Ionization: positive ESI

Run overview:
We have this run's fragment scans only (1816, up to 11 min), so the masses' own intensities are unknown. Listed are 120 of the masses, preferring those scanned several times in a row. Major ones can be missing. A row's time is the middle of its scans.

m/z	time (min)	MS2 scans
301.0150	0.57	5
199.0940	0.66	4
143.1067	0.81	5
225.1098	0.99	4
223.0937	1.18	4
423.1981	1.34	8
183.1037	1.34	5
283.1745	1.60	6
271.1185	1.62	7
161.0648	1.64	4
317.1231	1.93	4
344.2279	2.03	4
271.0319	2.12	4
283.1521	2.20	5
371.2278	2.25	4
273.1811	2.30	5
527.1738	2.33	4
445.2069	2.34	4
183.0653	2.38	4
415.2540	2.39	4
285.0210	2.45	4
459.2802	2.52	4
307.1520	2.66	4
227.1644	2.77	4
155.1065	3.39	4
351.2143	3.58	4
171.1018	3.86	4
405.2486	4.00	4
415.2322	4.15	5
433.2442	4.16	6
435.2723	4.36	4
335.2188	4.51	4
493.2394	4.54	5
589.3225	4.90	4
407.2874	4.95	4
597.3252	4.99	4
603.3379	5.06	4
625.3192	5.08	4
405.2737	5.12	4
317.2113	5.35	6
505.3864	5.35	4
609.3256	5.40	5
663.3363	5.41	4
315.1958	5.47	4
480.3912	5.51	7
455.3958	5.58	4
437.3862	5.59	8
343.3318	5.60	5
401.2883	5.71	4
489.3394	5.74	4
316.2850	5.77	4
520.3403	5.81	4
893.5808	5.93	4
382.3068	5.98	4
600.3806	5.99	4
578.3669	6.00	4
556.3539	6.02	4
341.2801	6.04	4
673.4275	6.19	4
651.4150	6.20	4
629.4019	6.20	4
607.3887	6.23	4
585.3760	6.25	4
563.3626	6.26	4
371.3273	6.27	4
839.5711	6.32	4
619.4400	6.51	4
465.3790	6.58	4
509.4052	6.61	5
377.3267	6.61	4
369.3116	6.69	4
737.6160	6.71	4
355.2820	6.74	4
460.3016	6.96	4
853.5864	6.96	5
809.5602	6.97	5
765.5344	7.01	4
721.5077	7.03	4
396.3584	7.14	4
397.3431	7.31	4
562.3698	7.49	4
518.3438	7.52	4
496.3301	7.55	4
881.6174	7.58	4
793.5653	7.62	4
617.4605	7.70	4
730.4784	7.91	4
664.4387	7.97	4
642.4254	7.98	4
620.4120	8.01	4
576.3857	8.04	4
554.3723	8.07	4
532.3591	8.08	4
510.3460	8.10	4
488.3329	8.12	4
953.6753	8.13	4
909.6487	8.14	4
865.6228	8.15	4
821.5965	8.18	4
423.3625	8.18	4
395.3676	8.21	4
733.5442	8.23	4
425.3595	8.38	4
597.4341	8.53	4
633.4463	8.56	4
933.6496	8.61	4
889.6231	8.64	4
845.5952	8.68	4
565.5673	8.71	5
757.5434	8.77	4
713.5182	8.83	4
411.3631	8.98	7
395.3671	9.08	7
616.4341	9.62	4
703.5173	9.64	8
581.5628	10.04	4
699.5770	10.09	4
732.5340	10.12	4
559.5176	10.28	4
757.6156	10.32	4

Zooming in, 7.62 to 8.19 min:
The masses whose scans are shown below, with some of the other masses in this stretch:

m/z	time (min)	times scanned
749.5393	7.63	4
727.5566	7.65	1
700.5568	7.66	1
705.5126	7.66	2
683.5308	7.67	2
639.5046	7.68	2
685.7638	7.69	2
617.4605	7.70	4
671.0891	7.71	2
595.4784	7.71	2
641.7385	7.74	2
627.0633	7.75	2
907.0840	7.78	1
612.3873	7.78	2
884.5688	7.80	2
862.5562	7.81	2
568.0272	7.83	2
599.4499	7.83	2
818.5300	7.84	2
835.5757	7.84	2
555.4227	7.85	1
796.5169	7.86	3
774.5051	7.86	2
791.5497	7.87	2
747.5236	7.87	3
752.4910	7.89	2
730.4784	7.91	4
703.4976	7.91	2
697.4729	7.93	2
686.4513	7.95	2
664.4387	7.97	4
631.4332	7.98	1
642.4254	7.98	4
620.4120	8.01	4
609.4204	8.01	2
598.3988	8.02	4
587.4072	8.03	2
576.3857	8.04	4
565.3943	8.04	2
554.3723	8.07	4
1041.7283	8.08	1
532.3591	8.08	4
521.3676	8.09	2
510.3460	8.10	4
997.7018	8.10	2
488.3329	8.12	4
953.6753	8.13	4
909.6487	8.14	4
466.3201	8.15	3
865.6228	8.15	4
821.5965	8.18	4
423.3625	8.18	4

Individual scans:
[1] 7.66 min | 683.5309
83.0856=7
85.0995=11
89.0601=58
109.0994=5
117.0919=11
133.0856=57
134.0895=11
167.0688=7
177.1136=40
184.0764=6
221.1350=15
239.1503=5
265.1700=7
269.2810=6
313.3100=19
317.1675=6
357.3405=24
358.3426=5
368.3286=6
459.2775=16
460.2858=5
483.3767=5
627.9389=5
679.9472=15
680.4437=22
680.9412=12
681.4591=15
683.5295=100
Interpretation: Tentative composition C36H75O11+. A better scan would help confirm this.

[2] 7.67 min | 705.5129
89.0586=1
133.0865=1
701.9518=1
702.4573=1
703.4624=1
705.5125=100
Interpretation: Tentative composition C36H74NaO11+. This ion alone may not settle the call.

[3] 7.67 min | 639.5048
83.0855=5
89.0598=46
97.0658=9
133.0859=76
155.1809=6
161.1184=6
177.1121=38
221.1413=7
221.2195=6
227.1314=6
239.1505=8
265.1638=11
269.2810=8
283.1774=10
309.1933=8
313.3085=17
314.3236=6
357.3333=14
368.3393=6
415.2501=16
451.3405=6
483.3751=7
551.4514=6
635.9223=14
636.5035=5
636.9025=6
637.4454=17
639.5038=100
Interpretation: Tentative composition C34H71O10+. A better scan would help confirm this. Confidence 0.78.
Assigned peaks:
- 83.0855 C6H11+
- 265.1638 C12H25O6+
- 313.3085 C20H41O2+
- 551.4514 C30H63O8+
- 639.5038 C34H71O10+ (precursor)
Ranked candidates for C34H70O10 [M+H]+:
- CCCCCCCCCCCCCCCCOCCOCCOCCOCCOCCOCCOCCOCCOCCO (0.15)
- CC(C)(C)OCCCCCCCCCCCCCCOCCOCCOCCOCCOCCOCCOCCOCCO (0.04)
- none of these (0.81)

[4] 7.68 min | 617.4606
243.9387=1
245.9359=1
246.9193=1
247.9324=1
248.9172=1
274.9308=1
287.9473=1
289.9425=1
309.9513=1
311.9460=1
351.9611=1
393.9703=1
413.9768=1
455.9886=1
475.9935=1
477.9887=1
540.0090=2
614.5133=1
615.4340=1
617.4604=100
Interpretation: Tentative composition C32H66NaO9+. This ion alone may not settle the call.

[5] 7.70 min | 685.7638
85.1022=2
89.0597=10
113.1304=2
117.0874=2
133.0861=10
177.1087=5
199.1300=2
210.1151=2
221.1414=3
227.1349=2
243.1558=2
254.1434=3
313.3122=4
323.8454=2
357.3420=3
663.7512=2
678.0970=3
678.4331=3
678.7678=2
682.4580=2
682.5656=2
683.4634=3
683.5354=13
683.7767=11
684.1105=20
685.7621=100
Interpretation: Small ions: 133.0861 C6H13O3+, 89.0597 C4H9O2+. Often a marker: 133.0861 (polyethylene glycol unit), 89.0597 (polyethylene glycol unit); isomers are possible.

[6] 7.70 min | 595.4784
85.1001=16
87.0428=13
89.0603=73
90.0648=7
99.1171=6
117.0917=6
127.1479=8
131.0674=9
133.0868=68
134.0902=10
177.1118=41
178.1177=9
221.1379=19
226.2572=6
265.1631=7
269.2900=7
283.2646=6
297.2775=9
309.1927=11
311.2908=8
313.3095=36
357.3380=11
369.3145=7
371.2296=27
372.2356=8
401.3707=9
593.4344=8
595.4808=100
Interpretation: Small ions: 127.1479 C9H19+, 99.1171 C7H15+, 89.0603 C4H9O2+. Often a marker: 89.0603 (polyethylene glycol unit); isomers are possible.

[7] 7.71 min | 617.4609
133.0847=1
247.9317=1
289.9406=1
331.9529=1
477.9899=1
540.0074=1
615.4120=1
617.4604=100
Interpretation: Tentative composition C32H66NaO9+. This ion alone may not settle the call.

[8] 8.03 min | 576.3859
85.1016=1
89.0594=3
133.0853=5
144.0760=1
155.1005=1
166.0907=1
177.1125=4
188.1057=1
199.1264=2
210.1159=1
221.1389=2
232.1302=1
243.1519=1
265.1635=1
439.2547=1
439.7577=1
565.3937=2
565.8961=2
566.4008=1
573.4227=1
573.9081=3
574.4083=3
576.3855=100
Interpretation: Small ions: 144.0760 C5H10N3O2+, 89.0594 C4H9O2+, 85.1016 C6H13+. Often a marker: 89.0594 (polyethylene glycol unit); isomers are possible.

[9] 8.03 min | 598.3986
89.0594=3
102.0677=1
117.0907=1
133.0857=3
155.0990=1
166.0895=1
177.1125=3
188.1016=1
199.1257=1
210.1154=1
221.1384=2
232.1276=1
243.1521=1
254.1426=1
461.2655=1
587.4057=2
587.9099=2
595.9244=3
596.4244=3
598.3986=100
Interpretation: Small ions: 133.0857 C6H13O3+, 117.0907 C6H13O2+, 89.0594 C4H9O2+. Often a marker: 133.0857 (polyethylene glycol unit), 89.0594 (polyethylene glycol unit); isomers are possible.

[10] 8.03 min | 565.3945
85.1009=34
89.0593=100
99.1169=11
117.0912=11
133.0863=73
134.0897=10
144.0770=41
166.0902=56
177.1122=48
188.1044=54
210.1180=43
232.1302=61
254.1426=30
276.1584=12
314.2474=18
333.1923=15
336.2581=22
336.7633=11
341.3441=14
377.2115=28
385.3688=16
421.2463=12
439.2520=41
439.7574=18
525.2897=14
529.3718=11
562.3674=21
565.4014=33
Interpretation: Precursor loses 2 H2O to 529.3718. Small ions: 133.0863 C6H13O3+, 117.0912 C6H13O2+, 99.1169 C7H15+, 89.0593 C4H9O2+, 85.1009 C6H13+. Often a marker: 133.0863 (polyethylene glycol unit), 89.0593 (polyethylene glycol unit); isomers are possible.

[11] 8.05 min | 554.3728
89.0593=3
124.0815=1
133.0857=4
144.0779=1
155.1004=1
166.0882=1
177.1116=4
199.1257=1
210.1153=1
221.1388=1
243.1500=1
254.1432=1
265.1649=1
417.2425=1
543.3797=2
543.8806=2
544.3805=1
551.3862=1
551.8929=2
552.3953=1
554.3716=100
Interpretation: Small ions: 133.0857 C6H13O3+, 89.0593 C4H9O2+. Often a marker: 133.0857 (polyethylene glycol unit), 89.0593 (polyethylene glycol unit); isomers are possible.

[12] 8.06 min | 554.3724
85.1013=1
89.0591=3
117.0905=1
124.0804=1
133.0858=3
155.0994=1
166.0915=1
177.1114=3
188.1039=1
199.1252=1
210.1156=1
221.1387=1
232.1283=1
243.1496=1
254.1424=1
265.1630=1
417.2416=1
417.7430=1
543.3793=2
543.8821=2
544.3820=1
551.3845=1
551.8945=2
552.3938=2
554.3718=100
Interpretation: Small ions: 133.0858 C6H13O3+, 89.0591 C4H9O2+, 85.1013 C6H13+. Often a marker: 133.0858 (polyethylene glycol unit), 89.0591 (polyethylene glycol unit); isomers are possible.

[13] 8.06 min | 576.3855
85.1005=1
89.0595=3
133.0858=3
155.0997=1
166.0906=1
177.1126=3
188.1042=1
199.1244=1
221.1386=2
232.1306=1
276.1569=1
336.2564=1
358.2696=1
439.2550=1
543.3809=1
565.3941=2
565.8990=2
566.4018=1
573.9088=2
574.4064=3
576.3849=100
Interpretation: Small ions: 133.0858 C6H13O3+, 89.0595 C4H9O2+, 85.1005 C6H13+. Often a marker: 133.0858 (polyethylene glycol unit), 89.0595 (polyethylene glycol unit); isomers are possible.

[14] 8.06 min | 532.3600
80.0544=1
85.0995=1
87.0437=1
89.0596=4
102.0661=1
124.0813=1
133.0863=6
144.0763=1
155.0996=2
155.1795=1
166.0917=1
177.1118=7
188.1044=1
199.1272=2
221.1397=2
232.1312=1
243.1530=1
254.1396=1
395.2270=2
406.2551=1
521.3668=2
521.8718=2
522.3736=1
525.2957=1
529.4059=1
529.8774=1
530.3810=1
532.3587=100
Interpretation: Small ions: 155.1795 C11H23+, 144.0763 C5H10N3O2+, 133.0863 C6H13O3+, 102.0661 C3H8N3O+, 89.0596 C4H9O2+, 87.0437 C4H7O2+. Often a marker: 133.0863 (polyethylene glycol unit), 89.0596 (polyethylene glycol unit); isomers are possible.

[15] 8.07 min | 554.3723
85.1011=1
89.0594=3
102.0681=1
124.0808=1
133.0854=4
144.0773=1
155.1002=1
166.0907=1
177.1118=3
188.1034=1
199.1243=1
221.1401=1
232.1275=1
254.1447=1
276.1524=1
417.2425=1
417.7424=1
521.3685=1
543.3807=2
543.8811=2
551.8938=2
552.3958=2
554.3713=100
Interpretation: Small ions: 89.0594 C4H9O2+, 85.1011 C6H13+. Often a marker: 89.0594 (polyethylene glycol unit); isomers are possible.

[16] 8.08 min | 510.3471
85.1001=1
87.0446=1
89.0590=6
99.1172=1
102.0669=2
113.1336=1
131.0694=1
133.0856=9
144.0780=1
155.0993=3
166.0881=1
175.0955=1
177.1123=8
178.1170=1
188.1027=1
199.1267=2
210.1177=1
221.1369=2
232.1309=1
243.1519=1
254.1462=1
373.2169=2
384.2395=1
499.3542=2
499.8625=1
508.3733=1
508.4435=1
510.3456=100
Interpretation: Tentative composition C25H54NO5P2+. A better scan would help confirm this.

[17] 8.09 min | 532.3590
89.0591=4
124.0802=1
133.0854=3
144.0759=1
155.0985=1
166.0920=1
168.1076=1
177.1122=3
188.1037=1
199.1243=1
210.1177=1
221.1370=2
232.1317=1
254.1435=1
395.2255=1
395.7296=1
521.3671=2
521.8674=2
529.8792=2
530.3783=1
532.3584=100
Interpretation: Small ions: 144.0759 C5H10N3O2+, 89.0591 C4H9O2+. Often a marker: 89.0591 (polyethylene glycol unit); isomers are possible.

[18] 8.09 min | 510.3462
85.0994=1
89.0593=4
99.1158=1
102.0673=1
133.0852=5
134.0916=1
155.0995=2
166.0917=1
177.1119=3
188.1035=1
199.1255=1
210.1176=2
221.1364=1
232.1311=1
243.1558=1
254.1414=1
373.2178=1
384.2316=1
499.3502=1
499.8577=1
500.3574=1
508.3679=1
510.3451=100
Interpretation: Tentative composition C25H54NO5P2+. A better scan would help confirm this.

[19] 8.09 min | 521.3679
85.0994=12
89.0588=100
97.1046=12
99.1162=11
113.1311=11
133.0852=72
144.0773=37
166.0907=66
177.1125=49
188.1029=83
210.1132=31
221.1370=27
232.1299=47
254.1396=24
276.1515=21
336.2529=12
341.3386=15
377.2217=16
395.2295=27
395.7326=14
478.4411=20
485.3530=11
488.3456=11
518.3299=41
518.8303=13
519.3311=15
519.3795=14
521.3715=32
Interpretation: Small ions: 99.1162 C7H15+, 89.0588 C4H9O2+. Often a marker: 89.0588 (polyethylene glycol unit); isomers are possible.

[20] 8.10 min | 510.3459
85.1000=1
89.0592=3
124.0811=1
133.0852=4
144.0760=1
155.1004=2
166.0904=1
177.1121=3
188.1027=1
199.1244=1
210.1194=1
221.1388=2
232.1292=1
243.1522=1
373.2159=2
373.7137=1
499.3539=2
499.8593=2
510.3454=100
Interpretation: Tentative composition C25H54NO5P2+. A better scan would help confirm this.

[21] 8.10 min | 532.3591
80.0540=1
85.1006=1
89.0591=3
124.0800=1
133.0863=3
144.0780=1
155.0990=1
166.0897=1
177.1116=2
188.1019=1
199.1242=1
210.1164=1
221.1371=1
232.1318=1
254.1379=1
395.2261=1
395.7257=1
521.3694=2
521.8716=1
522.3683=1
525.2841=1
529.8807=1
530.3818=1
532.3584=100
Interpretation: Small ions: 133.0863 C6H13O3+, 89.0591 C4H9O2+, 85.1006 C6H13+. Often a marker: 133.0863 (polyethylene glycol unit), 89.0591 (polyethylene glycol unit); isomers are possible. Ranked ion formulas (unconfirmed): C26H50N3O8+, score 0.10.

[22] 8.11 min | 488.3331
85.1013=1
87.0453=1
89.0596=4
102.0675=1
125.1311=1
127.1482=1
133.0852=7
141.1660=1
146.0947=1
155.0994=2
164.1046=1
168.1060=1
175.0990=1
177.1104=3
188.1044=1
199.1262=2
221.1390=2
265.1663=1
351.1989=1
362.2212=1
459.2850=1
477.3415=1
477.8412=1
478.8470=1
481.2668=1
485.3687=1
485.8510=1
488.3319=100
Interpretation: Small ions: 127.1482 C9H19+, 89.0596 C4H9O2+, 85.1013 C6H13+. Often a marker: 89.0596 (polyethylene glycol unit); isomers are possible.

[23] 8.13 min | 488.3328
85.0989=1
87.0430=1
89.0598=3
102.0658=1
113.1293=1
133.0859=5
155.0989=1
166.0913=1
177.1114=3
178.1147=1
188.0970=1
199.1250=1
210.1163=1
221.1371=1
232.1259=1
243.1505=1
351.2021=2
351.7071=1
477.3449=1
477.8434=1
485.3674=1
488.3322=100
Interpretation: Small ions: 133.0859 C6H13O3+, 102.0658 C3H8N3O+, 89.0598 C4H9O2+. Often a marker: 133.0859 (polyethylene glycol unit), 89.0598 (polyethylene glycol unit); isomers are possible.

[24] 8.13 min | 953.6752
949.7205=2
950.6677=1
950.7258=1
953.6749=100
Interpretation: Composition C48H98NaO16+; not identified further. This ion alone may not settle the call.

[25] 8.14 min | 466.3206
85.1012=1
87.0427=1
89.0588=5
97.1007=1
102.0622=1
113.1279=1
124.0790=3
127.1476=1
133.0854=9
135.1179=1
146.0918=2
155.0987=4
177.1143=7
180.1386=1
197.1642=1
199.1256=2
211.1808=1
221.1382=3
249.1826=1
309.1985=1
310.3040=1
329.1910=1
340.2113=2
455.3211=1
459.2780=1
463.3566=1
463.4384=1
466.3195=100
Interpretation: Small ions: 146.0918 C5H12N3O2+, 127.1476 C9H19+, 97.1007 C7H13+, 85.1012 C6H13+.

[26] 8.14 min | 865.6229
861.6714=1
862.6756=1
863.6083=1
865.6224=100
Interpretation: Tentative composition C44H90NaO14+. This ion alone may not settle the call.

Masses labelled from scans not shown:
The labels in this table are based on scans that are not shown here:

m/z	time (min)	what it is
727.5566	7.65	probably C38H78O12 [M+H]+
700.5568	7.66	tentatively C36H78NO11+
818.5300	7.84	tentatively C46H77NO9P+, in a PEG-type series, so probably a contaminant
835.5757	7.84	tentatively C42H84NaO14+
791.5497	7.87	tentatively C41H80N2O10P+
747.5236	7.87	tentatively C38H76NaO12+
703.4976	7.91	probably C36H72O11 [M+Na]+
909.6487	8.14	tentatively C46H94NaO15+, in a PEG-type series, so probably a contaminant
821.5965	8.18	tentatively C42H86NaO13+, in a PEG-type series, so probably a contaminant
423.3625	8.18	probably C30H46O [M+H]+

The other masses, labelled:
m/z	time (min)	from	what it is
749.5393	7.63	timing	probably [M+Na]+ of the molecule that gives 727.5566 (C38H78O12)
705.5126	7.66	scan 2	tentatively C36H74NaO11+
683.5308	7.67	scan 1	tentatively C36H75O11+
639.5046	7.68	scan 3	tentatively C34H71O10+
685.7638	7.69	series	likely a PEG-type polymer or detergent, one of a series 44.026 Da apart in neutral mass
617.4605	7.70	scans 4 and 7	tentatively C32H66NaO9+
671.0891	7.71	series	likely a PEG-type polymer or detergent, one of a series 44.026 Da apart in neutral mass
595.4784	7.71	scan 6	unknown
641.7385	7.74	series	likely a PEG-type polymer or detergent, one of a series 44.026 Da apart in neutral mass
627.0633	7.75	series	likely a PEG-type polymer or detergent, one of a series 44.026 Da apart in neutral mass
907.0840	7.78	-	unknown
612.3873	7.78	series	likely a PEG-type polymer or detergent, one of a series 44.026 Da apart in neutral mass
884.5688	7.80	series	likely a PEG-type polymer or detergent, one of a series 44.026 Da apart in neutral mass
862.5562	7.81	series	likely a PEG-type polymer or detergent, one of a series 44.026 Da apart in neutral mass
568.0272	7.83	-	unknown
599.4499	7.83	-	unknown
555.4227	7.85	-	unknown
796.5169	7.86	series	likely a PEG-type polymer or detergent, one of a series 44.026 Da apart in neutral mass
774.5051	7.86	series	likely a PEG-type polymer or detergent, one of a series 44.026 Da apart in neutral mass
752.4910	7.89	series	likely a PEG-type polymer or detergent, one of a series 44.026 Da apart in neutral mass
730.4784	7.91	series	likely a PEG-type polymer or detergent, one of a series 44.026 Da apart in neutral mass
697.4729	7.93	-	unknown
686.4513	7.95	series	likely a PEG-type polymer or detergent, one of a series 44.026 Da apart in neutral mass
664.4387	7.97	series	likely a PEG-type polymer or detergent, one of a series 44.026 Da apart in neutral mass
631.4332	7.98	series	likely a PEG-type polymer or detergent, one of a series 44.026 Da apart in neutral mass
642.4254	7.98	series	likely a PEG-type polymer or detergent, one of a series 44.026 Da apart in neutral mass
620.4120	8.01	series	likely a PEG-type polymer or detergent, one of a series 44.026 Da apart in neutral mass
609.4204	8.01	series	likely a PEG-type polymer or detergent, one of a series 44.026 Da apart in neutral mass
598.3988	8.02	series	likely a PEG-type polymer or detergent, one of a series 44.026 Da apart in neutral mass
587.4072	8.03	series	likely a PEG-type polymer or detergent, one of a series 44.026 Da apart in neutral mass
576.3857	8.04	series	likely a PEG-type polymer or detergent, one of a series 44.026 Da apart in neutral mass
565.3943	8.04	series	likely a PEG-type polymer or detergent, one of a series 44.026 Da apart in neutral mass
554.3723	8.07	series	likely a PEG-type polymer or detergent, one of a series 44.026 Da apart in neutral mass
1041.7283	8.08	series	likely a PEG-type polymer or detergent, one of a series 44.026 Da apart in neutral mass
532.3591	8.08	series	likely a PEG-type polymer or detergent, one of a series 44.026 Da apart in neutral mass
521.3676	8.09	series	likely a PEG-type polymer or detergent, one of a series 44.026 Da apart in neutral mass
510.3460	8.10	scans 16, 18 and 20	tentatively C25H54NO5P2+, in a PEG-type series, so probably a contaminant
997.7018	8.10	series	likely a PEG-type polymer or detergent, one of a series 44.026 Da apart in neutral mass
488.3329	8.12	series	likely a PEG-type polymer or detergent, one of a series 44.026 Da apart in neutral mass
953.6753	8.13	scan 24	probably C48H98NaO16+, in a PEG-type series, so probably a contaminant
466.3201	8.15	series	likely a PEG-type polymer or detergent, one of a series 44.026 Da apart in neutral mass
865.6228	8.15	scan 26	tentatively C44H90NaO14+, in a PEG-type series, so probably a contaminant

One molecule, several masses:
- At 7.65 min, 2 masses probably come from one molecule, C38H78O12: 727.5566 [M+H]+ and 749.5393 [M+Na]+.